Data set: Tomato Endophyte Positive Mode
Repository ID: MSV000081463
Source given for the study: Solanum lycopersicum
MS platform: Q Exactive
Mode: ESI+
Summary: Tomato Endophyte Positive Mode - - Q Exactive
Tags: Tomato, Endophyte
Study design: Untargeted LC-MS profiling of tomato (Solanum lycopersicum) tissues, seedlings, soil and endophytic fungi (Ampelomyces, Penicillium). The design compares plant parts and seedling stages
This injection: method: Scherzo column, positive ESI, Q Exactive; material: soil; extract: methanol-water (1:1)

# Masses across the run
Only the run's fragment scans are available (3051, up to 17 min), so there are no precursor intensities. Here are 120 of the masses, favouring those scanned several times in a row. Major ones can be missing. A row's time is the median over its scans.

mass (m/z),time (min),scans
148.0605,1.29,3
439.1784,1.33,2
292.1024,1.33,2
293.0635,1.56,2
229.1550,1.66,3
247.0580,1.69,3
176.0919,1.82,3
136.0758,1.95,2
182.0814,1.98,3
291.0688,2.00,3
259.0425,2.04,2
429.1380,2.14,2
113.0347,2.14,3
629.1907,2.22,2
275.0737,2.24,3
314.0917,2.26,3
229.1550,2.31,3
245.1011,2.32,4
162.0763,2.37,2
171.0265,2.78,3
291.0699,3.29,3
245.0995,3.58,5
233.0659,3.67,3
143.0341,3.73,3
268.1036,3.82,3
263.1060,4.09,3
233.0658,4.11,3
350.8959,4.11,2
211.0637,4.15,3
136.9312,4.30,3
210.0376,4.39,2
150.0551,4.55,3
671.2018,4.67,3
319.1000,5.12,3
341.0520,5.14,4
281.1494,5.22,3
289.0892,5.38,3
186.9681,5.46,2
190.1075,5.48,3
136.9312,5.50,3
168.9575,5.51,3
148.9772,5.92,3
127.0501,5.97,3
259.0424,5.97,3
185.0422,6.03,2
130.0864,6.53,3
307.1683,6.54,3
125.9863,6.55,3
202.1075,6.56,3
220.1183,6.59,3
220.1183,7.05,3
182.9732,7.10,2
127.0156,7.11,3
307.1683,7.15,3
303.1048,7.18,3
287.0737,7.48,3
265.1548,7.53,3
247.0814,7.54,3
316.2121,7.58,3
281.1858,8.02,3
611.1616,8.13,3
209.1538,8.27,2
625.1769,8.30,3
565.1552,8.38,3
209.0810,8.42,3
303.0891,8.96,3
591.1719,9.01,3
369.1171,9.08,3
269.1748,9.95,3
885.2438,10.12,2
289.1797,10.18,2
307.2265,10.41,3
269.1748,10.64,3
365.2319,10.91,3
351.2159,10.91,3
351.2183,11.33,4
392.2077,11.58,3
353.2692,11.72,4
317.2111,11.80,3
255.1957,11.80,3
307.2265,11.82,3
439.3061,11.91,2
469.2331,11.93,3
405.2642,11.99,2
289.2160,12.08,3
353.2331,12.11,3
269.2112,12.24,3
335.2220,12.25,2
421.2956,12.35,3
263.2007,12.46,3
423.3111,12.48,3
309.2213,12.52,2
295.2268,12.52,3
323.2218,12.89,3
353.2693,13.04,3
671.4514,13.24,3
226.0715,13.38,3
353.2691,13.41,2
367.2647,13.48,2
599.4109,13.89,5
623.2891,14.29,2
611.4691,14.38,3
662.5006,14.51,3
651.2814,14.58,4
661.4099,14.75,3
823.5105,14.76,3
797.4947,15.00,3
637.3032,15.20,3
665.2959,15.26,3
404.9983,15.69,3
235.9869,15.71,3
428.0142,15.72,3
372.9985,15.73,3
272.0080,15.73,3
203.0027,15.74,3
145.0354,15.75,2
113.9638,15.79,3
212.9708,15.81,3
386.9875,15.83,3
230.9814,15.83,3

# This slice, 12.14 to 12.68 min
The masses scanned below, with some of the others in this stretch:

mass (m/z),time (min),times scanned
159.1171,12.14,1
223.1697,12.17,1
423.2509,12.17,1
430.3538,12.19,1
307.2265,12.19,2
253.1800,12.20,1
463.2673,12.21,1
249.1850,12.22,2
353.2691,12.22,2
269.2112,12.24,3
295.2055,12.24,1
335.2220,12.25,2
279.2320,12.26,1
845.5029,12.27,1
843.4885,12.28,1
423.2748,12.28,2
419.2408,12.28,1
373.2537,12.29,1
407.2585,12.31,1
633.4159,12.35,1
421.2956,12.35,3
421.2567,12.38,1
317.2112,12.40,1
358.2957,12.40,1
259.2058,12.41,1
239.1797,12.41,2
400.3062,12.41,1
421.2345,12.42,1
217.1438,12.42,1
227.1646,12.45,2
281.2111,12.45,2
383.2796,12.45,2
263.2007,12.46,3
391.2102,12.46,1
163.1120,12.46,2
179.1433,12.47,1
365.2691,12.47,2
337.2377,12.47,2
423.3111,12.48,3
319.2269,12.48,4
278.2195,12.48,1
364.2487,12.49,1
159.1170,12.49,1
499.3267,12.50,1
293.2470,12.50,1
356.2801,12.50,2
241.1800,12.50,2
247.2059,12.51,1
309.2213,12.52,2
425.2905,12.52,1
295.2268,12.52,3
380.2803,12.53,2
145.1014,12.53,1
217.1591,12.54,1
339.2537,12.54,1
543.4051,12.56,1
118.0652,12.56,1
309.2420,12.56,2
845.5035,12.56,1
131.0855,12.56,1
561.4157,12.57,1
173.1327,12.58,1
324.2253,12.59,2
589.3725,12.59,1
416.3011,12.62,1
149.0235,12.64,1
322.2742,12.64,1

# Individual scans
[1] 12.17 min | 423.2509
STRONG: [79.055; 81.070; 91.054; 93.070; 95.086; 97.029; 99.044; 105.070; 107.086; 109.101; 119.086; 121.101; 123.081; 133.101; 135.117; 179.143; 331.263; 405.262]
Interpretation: Small ions: 135.117 C10H15+, 133.101 C10H13+, 123.081 C8H11O+, 121.101 C9H13+, 119.086 C9H11+, 109.101 C8H13+, 107.086 C8H11+, 105.070 C8H9+, 99.044 C5H7O2+, 97.029 C5H5O2+, 95.086 C7H11+, 93.070 C7H9+, 91.054 C7H7+, 81.070 C6H9+, 79.055 C6H7+. Commonly read as 91.054 (benzyl or tropylium), though other structures fit.

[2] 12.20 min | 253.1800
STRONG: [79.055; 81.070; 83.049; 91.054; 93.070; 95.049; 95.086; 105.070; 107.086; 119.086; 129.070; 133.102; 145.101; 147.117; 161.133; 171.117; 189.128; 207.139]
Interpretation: The ion is C15H25O3+. (p = 1.00).
Peaks: 207.139: C13H19O2+ (C2H6O lost); 189.128: C13H17O+; 171.117: C13H15+; 161.133: C12H17+ (C3H8O3 lost); 147.117: C11H15+; 133.102: C10H13+; 129.070: C10H9+; 119.086: C9H11+; 107.086: C8H11+; 105.070: C8H9+; 95.086: C7H11+; 95.049: C6H7O+; 93.070: C7H9+; 91.054: C7H7+; 83.049: C5H7O+; 81.070: C6H9+; 79.055: C6H7+

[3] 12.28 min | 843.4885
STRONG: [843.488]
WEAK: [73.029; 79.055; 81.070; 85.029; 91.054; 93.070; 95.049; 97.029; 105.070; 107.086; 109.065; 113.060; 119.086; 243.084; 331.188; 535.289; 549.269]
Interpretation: Likely formula C45H72O13 ([M+Na]+, ion C45H72NaO13+). (p = 0.92).
Peaks: 843.488: C45H72NaO13+ (precursor); 331.188: C18H28NaO4+; 243.084: C9H16NaO6+; 119.086: C9H11+; 113.060: C6H9O2+; 109.065: C7H9O+; 107.086: C8H11+; 105.070: C8H9+; 97.029: C5H5O2+; 95.049: C6H7O+; 93.070: C7H9+; 91.054: C7H7+; 85.029: C4H5O2+; 81.070: C6H9+; 79.055: C6H7+; 73.029: C3H5O2+

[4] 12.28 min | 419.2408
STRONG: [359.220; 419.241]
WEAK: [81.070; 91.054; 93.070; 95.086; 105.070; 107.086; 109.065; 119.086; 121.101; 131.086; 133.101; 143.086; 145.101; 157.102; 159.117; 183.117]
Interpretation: Tentative composition C22H36NaO6+. (p = 0.70). Likely class: Prenol lipids.
Peaks: 419.241: C22H36NaO6+ (precursor); 359.220: C20H32NaO4+ (C2H4O2 lost); 183.117: C14H15+; 159.117: C12H15+; 157.102: C12H13+; 145.101: C11H13+; 143.086: C11H11+; 133.101: C10H13+; 131.086: C10H11+; 121.101: C9H13+; 119.086: C9H11+; 109.065: C7H9O+; 107.086: C8H11+; 105.070: C8H9+; 95.086: C7H11+; 93.070: C7H9+; 91.054: C7H7+; 81.070: C6H9+

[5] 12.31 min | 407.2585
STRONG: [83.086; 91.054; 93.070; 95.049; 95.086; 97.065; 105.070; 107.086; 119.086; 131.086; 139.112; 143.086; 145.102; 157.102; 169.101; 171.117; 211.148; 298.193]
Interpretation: Tentative composition C27H35O3+. (p = 0.81).
Peaks: 298.193: C20H26O2+•; 211.148: C16H19+; 171.117: C13H15+; 169.101: C13H13+; 157.102: C12H13+; 145.102: C11H13+; 143.086: C11H11+; 139.112: C9H15O+; 131.086: C10H11+; 119.086: C9H11+; 107.086: C8H11+; 105.070: C8H9+; 97.065: C6H9O+; 95.086: C7H11+; 95.049: C6H7O+; 93.070: C7H9+; 91.054: C7H7+; 83.086: C6H11+

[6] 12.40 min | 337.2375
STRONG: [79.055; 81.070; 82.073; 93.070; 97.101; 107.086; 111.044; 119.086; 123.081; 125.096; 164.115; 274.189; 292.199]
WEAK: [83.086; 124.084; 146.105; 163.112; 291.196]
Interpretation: The ion is C20H33O4+. (p = 0.93).
Peaks: 291.196: C18H27O3+ (C2H6O lost); 163.112: C11H15O+; 125.096: C8H13O+; 123.081: C8H11O+; 119.086: C9H11+; 111.044: C6H7O2+; 107.086: C8H11+; 97.101: C7H13+; 93.070: C7H9+; 83.086: C6H11+; 81.070: C6H9+; 79.055: C6H7+

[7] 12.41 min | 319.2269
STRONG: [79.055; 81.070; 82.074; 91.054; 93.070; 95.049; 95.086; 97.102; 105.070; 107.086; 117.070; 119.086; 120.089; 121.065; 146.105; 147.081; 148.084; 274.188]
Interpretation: Tentative composition C20H31O3+. (p = 0.70).
Peaks: 147.081: C10H11O+; 121.065: C8H9O+; 119.086: C9H11+; 117.070: C9H9+; 107.086: C8H11+; 105.070: C8H9+; 97.102: C7H13+; 95.086: C7H11+; 95.049: C6H7O+; 93.070: C7H9+; 91.054: C7H7+; 81.070: C6H9+; 79.055: C6H7+

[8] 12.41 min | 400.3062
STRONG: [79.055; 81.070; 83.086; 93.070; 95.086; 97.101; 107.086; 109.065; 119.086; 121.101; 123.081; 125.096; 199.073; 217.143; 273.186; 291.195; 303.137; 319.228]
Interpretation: Tentative composition C22H42NO5+. Another ion of the same compound would help confirm this. (p = 0.85).
Peaks: 319.228: C20H31O3+; 217.143: C11H21O4+; 125.096: C8H13O+; 123.081: C8H11O+; 121.101: C9H13+; 119.086: C9H11+; 109.065: C7H9O+; 107.086: C8H11+; 97.101: C7H13+; 95.086: C7H11+; 93.070: C7H9+; 83.086: C6H11+; 81.070: C6H9+; 79.055: C6H7+

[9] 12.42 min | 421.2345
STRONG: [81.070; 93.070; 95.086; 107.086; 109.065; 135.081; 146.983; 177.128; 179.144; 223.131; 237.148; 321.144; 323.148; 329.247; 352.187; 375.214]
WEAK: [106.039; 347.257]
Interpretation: Best structure, with high confidence: Tri(butoxyethyl)phosphate, CCCCOCCOP(=O)(OCCOCCCC)OCCOCCCC (C18H39O7P, [M+Na]+). This scan alone may not settle the call. (p = 0.93).
Peaks: 321.144: C12H27NaO6P+; 179.144: C12H19O+; 177.128: C12H17O+; 146.983: C2H5NaO4P+; 135.081: C9H11O+; 109.065: C7H9O+; 107.086: C8H11+; 95.086: C7H11+; 93.070: C7H9+; 81.070: C6H9+
Structure candidates for C18H39O7P [M+Na]+, most likely first: Tri(butoxyethyl)phosphate, CCCCOCCOP(=O)(OCCOCCCC)OCCOCCCC (0.93); something else (0.07)

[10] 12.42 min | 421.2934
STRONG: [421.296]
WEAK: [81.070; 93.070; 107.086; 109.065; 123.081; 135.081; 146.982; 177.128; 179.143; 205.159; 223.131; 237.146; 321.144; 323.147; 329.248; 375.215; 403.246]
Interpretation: The ion is C25H41O5+. (p = 0.92).
Peaks: 421.296: C25H41O5+ (precursor); 329.248: C22H33O2+ (C3H8O3 lost); 205.159: C14H21O+; 179.143: C12H19O+; 177.128: C12H17O+; 135.081: C9H11O+; 123.081: C8H11O+; 109.065: C7H9O+; 107.086: C8H11+; 93.070: C7H9+; 81.070: C6H9+

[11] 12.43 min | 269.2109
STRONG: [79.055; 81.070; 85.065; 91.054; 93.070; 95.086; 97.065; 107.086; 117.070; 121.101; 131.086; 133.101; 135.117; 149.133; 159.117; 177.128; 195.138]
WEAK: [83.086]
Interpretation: Tentative composition C16H29O3+. (p = 0.86).
Peaks: 195.138: C12H19O2+ (C4H10O lost); 149.133: C11H17+; 135.117: C10H15+; 133.101: C10H13+; 131.086: C10H11+; 121.101: C9H13+; 117.070: C9H9+; 107.086: C8H11+; 97.065: C6H9O+; 95.086: C7H11+; 93.070: C7H9+; 91.054: C7H7+; 85.065: C5H9O+; 83.086: C6H11+; 81.070: C6H9+; 79.055: C6H7+

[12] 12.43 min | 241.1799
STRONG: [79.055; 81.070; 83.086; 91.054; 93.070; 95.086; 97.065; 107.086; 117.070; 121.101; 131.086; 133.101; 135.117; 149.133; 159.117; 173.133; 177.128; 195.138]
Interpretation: A weak lead: FA 12:2;O ethyl ester, C14H24O3, [M+H]+. (p = 0.58).
Peaks: 195.138: C12H19O2+ (C2H6O lost); 177.128: C12H17O+; 173.133: C13H17+; 159.117: C12H15+; 149.133: C11H17+ (C3H8O3 lost); 135.117: C10H15+; 131.086: C10H11+; 121.101: C9H13+; 117.070: C9H9+; 107.086: C8H11+; 97.065: C6H9O+; 95.086: C7H11+; 93.070: C7H9+; 91.054: C7H7+; 83.086: C6H11+; 81.070: C6H9+; 79.055: C6H7+

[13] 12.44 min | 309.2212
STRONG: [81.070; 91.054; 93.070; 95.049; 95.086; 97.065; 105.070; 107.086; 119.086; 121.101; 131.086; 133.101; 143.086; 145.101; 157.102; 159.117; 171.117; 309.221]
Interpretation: The ion is C22H29O+. (p = 0.97).
Peaks: 309.221: C22H29O+ (precursor); 171.117: C13H15+; 159.117: C12H15+; 157.102: C12H13+; 145.101: C11H13+; 143.086: C11H11+; 133.101: C10H13+; 131.086: C10H11+; 121.101: C9H13+; 119.086: C9H11+; 107.086: C8H11+; 105.070: C8H9+; 97.065: C6H9O+; 95.086: C7H11+; 95.049: C6H7O+; 93.070: C7H9+; 91.054: C7H7+; 81.070: C6H9+

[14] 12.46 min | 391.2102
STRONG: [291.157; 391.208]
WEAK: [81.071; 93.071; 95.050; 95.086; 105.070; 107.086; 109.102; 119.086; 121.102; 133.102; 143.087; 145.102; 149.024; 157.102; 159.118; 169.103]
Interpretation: Likely formula C20H32O6 ([M+Na]+, ion C20H32NaO6+). (p = 0.98).
Peaks: 391.208: C20H32NaO6+ (precursor); 291.157: C15H24NaO4+; 149.024: C8H5O3+; 119.086: C9H11+

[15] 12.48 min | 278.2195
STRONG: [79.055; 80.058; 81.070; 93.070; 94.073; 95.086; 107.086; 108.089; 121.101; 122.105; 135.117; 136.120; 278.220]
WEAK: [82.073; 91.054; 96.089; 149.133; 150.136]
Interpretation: The ion is C18H29O2+. The selected precursor is its M+1 isotope peak. (p = 0.97)

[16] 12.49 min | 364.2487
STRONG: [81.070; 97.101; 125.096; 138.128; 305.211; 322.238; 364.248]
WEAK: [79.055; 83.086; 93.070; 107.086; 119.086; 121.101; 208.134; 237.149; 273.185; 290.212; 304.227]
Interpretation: The ion is C21H34NO4+. (p = 0.96).
Peaks: 364.248: C21H34NO4+ (precursor); 322.238: C19H32NO3+ (C2H2O lost); 305.211: C19H29O3+ (C2H5NO lost); 304.227: C19H30NO2+ (C2H4O2 lost); 290.212: C18H28NO2+ (C3H6O2 lost); 273.185: C18H25O2+ (C3H9NO2 lost); 237.149: C14H21O3+; 208.134: C12H18NO2+; 138.128: C9H16N+; 125.096: C8H13O+; 121.101: C9H13+; 119.086: C9H11+; 107.086: C8H11+; 97.101: C7H13+; 93.070: C7H9+; 83.086: C6H11+; 81.070: C6H9+; 79.055: C6H7+

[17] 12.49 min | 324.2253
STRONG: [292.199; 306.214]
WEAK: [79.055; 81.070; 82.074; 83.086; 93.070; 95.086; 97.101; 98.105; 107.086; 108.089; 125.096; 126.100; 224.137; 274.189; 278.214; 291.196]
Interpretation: The ion is C19H31O4+. The selected precursor is its M+1 isotope peak.

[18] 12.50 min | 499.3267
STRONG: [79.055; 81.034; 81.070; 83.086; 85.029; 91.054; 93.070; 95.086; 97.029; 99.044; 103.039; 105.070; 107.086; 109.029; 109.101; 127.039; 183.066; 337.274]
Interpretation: Tentative composition C27H47O8+. (p = 0.77).
Peaks: 337.274: C21H37O3+; 183.066: C9H11O4+; 127.039: C6H7O3+; 109.101: C8H13+; 109.029: C6H5O2+; 107.086: C8H11+; 105.070: C8H9+; 103.039: C4H7O3+; 99.044: C5H7O2+; 97.029: C5H5O2+; 95.086: C7H11+; 93.070: C7H9+; 91.054: C7H7+; 85.029: C4H5O2+; 83.086: C6H11+; 81.070: C6H9+; 81.034: C5H5O+; 79.055: C6H7+

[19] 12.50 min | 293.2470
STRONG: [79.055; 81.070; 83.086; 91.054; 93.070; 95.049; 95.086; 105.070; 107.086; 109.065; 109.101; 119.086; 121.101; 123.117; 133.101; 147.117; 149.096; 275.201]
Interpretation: A weak lead: FA 18:3 methyl ester, C19H32O2, [M+H]+. (p = 0.77).
Peaks: 149.096: C10H13O+; 147.117: C11H15+; 133.101: C10H13+; 123.117: C9H15+; 121.101: C9H13+; 119.086: C9H11+; 109.101: C8H13+; 109.065: C7H9O+; 107.086: C8H11+; 105.070: C8H9+; 95.086: C7H11+; 95.049: C6H7O+; 93.070: C7H9+; 91.054: C7H7+; 83.086: C6H11+; 81.070: C6H9+; 79.055: C6H7+

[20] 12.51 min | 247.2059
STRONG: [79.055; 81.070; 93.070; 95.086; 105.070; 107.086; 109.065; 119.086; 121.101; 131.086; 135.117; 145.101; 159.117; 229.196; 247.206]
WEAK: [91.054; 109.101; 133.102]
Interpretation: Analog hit: 2-Methyl-6-methylidene-9-propan-2-yl-11-oxatricyclo[6.2.1.01,5]undecan-8-ol | C=C1CC2(O)OC3(CC2C(C)C)C(C)CCC13 | [M+H-H2O]+ | delta +28.0313 | +C2H4. That gives C17H27O+. The formula is firmer than the structure.
Peaks: 247.206: C17H27O+ (precursor); 229.196: C17H25+ (H2O lost); 159.117: C12H15+ (C5H12O lost); 145.101: C11H13+; 135.117: C10H15+; 133.102: C10H13+; 131.086: C10H11+; 121.101: C9H13+; 119.086: C9H11+; 109.101: C8H13+; 109.065: C7H9O+; 107.086: C8H11+; 105.070: C8H9+; 95.086: C7H11+; 93.070: C7H9+; 91.054: C7H7+; 81.070: C6H9+; 79.055: C6H7+

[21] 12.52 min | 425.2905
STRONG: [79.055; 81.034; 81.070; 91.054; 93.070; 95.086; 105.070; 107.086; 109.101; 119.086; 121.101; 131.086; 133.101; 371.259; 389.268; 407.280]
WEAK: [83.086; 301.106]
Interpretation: The ion is C24H41O6+. (p = 0.99).
Peaks: 407.280: C24H39O5+ (H2O lost); 389.268: C24H37O4+ (2 H2O lost); 371.259: C24H35O3+ (3 H2O lost); 133.101: C10H13+; 131.086: C10H11+; 121.101: C9H13+; 119.086: C9H11+; 109.101: C8H13+; 107.086: C8H11+; 105.070: C8H9+; 95.086: C7H11+; 93.070: C7H9+; 91.054: C7H7+; 83.086: C6H11+; 81.070: C6H9+; 81.034: C5H5O+; 79.055: C6H7+

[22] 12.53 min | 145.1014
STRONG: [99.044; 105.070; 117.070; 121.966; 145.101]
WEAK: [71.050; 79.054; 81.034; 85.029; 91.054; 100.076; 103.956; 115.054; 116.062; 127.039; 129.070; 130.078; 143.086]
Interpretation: The ion is C11H13+. Possibly formed in the source.

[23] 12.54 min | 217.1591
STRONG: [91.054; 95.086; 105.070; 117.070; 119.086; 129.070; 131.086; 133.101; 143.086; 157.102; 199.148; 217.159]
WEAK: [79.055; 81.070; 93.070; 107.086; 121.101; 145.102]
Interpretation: The ion is C15H21O+. (p = 1.00).
Peaks: 217.159: C15H21O+ (precursor); 199.148: C15H19+ (H2O lost); 157.102: C12H13+ (C3H8O lost); 145.102: C11H13+ (C4H8O lost); 143.086: C11H11+ (C4H10O lost); 133.101: C10H13+ (C5H8O lost); 131.086: C10H11+ (C5H10O lost); 129.070: C10H9+ (C5H12O lost); 121.101: C9H13+ (C6H8O lost); 119.086: C9H11+ (C6H10O lost); 117.070: C9H9+; 107.086: C8H11+; 105.070: C8H9+; 95.086: C7H11+; 93.070: C7H9+; 91.054: C7H7+; 81.070: C6H9+; 79.055: C6H7+

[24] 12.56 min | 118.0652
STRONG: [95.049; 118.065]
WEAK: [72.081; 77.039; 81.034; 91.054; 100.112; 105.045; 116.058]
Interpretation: Tentative composition C8H8N+.

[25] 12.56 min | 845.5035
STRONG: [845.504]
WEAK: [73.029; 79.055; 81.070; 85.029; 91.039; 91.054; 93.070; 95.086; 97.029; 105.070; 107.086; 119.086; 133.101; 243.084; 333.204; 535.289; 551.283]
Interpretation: Small ions: 133.101 C10H13+, 119.086 C9H11+, 107.086 C8H11+, 105.070 C8H9+, 97.029 C5H5O2+, 95.086 C7H11+, 93.070 C7H9+, 91.054 C7H7+, 91.039 C3H7O3+, 85.029 C4H5O2+, 81.070 C6H9+, 79.055 C6H7+, 73.029 C3H5O2+. Commonly read as 91.054 (benzyl or tropylium), though other structures fit.

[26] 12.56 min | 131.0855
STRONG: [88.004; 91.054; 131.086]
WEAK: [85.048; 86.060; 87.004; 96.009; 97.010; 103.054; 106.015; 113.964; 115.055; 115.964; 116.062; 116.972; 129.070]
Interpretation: Tentative composition C10H11+.

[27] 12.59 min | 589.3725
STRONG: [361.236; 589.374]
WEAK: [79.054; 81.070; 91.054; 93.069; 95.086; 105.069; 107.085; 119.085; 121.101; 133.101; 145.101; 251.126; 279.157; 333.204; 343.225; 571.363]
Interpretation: Tentative composition C32H54NaO8+. (p = 0.80).
Peaks: 589.374: C32H54NaO8+ (precursor); 361.236: C20H34NaO4+; 343.225: C20H32NaO3+; 333.204: C18H30NaO4+; 279.157: C14H24NaO4+; 251.126: C12H20NaO4+; 81.070: C6H9+
Structure candidates for C32H54O8 [M+Na]+, most likely first: C=CCCCCCCCC(=O)OCC(=O)OC(CC=CCCCCCCCC(=O)OCC(=O)O)CCCCCC (0.11); something else (0.89)

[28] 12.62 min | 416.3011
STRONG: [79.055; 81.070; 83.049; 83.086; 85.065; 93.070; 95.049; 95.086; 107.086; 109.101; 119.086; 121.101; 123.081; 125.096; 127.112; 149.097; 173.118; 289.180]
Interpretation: Tentative composition C22H42NO6+. Another ion of the same compound would help confirm this. (p = 0.67).
Peaks: 173.118: C9H17O3+; 149.097: C10H13O+; 127.112: C8H15O+; 125.096: C8H13O+; 123.081: C8H11O+; 121.101: C9H13+; 119.086: C9H11+; 109.101: C8H13+; 107.086: C8H11+; 95.086: C7H11+; 95.049: C6H7O+; 93.070: C7H9+; 85.065: C5H9O+; 83.086: C6H11+; 83.049: C5H7O+; 81.070: C6H9+; 79.055: C6H7+

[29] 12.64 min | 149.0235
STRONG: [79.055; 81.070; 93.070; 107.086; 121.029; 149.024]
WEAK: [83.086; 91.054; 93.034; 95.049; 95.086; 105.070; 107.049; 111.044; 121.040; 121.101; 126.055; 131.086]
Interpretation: The ion is C8H5O3+.

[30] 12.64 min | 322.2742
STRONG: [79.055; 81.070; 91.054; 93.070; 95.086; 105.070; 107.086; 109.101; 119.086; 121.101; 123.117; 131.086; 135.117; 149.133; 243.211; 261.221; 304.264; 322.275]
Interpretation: A weak lead: NAE 18:3, C20H35NO2, [M+H]+. (p = 0.58).
Peaks: 322.275: C20H36NO2+ (precursor); 304.264: C20H34NO+ (H2O lost); 261.221: C18H29O+ (C2H7NO lost); 243.211: C18H27+; 149.133: C11H17+; 135.117: C10H15+; 131.086: C10H11+; 123.117: C9H15+; 121.101: C9H13+; 119.086: C9H11+; 109.101: C8H13+; 107.086: C8H11+; 105.070: C8H9+; 95.086: C7H11+; 93.070: C7H9+; 91.054: C7H7+; 81.070: C6H9+; 79.055: C6H7+

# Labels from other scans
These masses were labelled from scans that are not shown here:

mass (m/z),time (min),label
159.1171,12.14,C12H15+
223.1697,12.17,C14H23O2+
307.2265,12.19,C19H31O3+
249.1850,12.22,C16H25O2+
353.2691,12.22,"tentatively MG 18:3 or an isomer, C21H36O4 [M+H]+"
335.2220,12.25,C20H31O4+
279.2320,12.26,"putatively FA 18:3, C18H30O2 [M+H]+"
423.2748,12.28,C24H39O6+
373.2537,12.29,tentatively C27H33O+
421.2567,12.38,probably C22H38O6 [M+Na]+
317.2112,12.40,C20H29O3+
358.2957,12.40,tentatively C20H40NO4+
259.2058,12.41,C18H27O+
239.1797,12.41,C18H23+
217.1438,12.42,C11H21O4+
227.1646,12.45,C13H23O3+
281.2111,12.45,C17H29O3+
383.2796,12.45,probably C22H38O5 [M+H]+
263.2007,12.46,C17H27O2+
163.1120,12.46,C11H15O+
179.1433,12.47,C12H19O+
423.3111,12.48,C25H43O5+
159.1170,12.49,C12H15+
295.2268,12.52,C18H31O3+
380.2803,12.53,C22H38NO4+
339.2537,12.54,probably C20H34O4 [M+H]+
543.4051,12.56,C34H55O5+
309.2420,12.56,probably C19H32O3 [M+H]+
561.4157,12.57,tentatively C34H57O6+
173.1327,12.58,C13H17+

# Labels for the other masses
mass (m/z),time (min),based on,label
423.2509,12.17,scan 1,unknown
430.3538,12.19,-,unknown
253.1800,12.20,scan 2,C15H25O3+
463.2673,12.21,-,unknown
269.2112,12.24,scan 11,tentatively C16H29O3+
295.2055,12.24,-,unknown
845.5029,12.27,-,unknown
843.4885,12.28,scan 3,probably C45H72O13 [M+Na]+
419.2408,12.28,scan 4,tentatively C22H36NaO6+
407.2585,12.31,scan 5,tentatively C27H35O3+
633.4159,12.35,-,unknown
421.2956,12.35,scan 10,C25H41O5+
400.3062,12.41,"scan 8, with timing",probably [M+NH4]+ of the molecule that gives 383.2796 (C22H38O5)
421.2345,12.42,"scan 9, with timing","likely Tri(butoxyethyl)phosphate, C18H39O7P [M+Na]+, usually a lab contaminant, though it may just be [M+K]+ of the molecule that gives 383.2796 (C22H38O5)"
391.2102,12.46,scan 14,probably C20H32O6 [M+Na]+
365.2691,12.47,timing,probably [M+H-H2O]+ of the molecule that gives 383.2796 (C22H38O5)
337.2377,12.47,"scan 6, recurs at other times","C20H33O4+ (perhaps background, or a peak's tail)"
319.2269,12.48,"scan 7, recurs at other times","tentatively C20H31O3+ (perhaps background, or a peak's tail)"
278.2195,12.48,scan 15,perhaps an isotope peak of C18H29O2+
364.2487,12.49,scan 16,C21H34NO4+
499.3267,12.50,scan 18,tentatively C27H47O8+
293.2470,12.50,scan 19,"tentatively FA 18:3 methyl ester, C19H32O2 [M+H]+"
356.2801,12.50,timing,probably [M+NH4]+ of the molecule that gives 339.2537 (C20H34O4)
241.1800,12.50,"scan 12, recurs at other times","tentatively FA 12:2;O ethyl ester, C14H24O3 [M+H]+ (perhaps background, or a peak's tail)"
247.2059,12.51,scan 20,C17H27O+
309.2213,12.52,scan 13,C22H29O+
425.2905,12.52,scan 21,C24H41O6+
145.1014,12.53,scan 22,probably C11H13+
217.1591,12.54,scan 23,C15H21O+
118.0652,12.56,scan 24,tentatively C8H8N+
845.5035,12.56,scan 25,unknown
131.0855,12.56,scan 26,tentatively C10H11+
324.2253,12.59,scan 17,perhaps an isotope peak of C19H31O4+
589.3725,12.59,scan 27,tentatively C32H54NaO8+
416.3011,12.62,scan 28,tentatively C22H42NO6+
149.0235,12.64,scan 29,probably C8H5O3+
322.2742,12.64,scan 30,"tentatively NAE 18:3, C20H35NO2 [M+H]+"

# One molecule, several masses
- At 12.45 min, 3 masses probably come from one molecule, C22H38O5: 383.2796 [M+H]+, 400.3062 [M+NH4]+ and 365.2691 [M+H-H2O]+.
- At 12.54 min, 2 masses probably come from one molecule, C20H34O4: 339.2537 [M+H]+ and 356.2801 [M+NH4]+.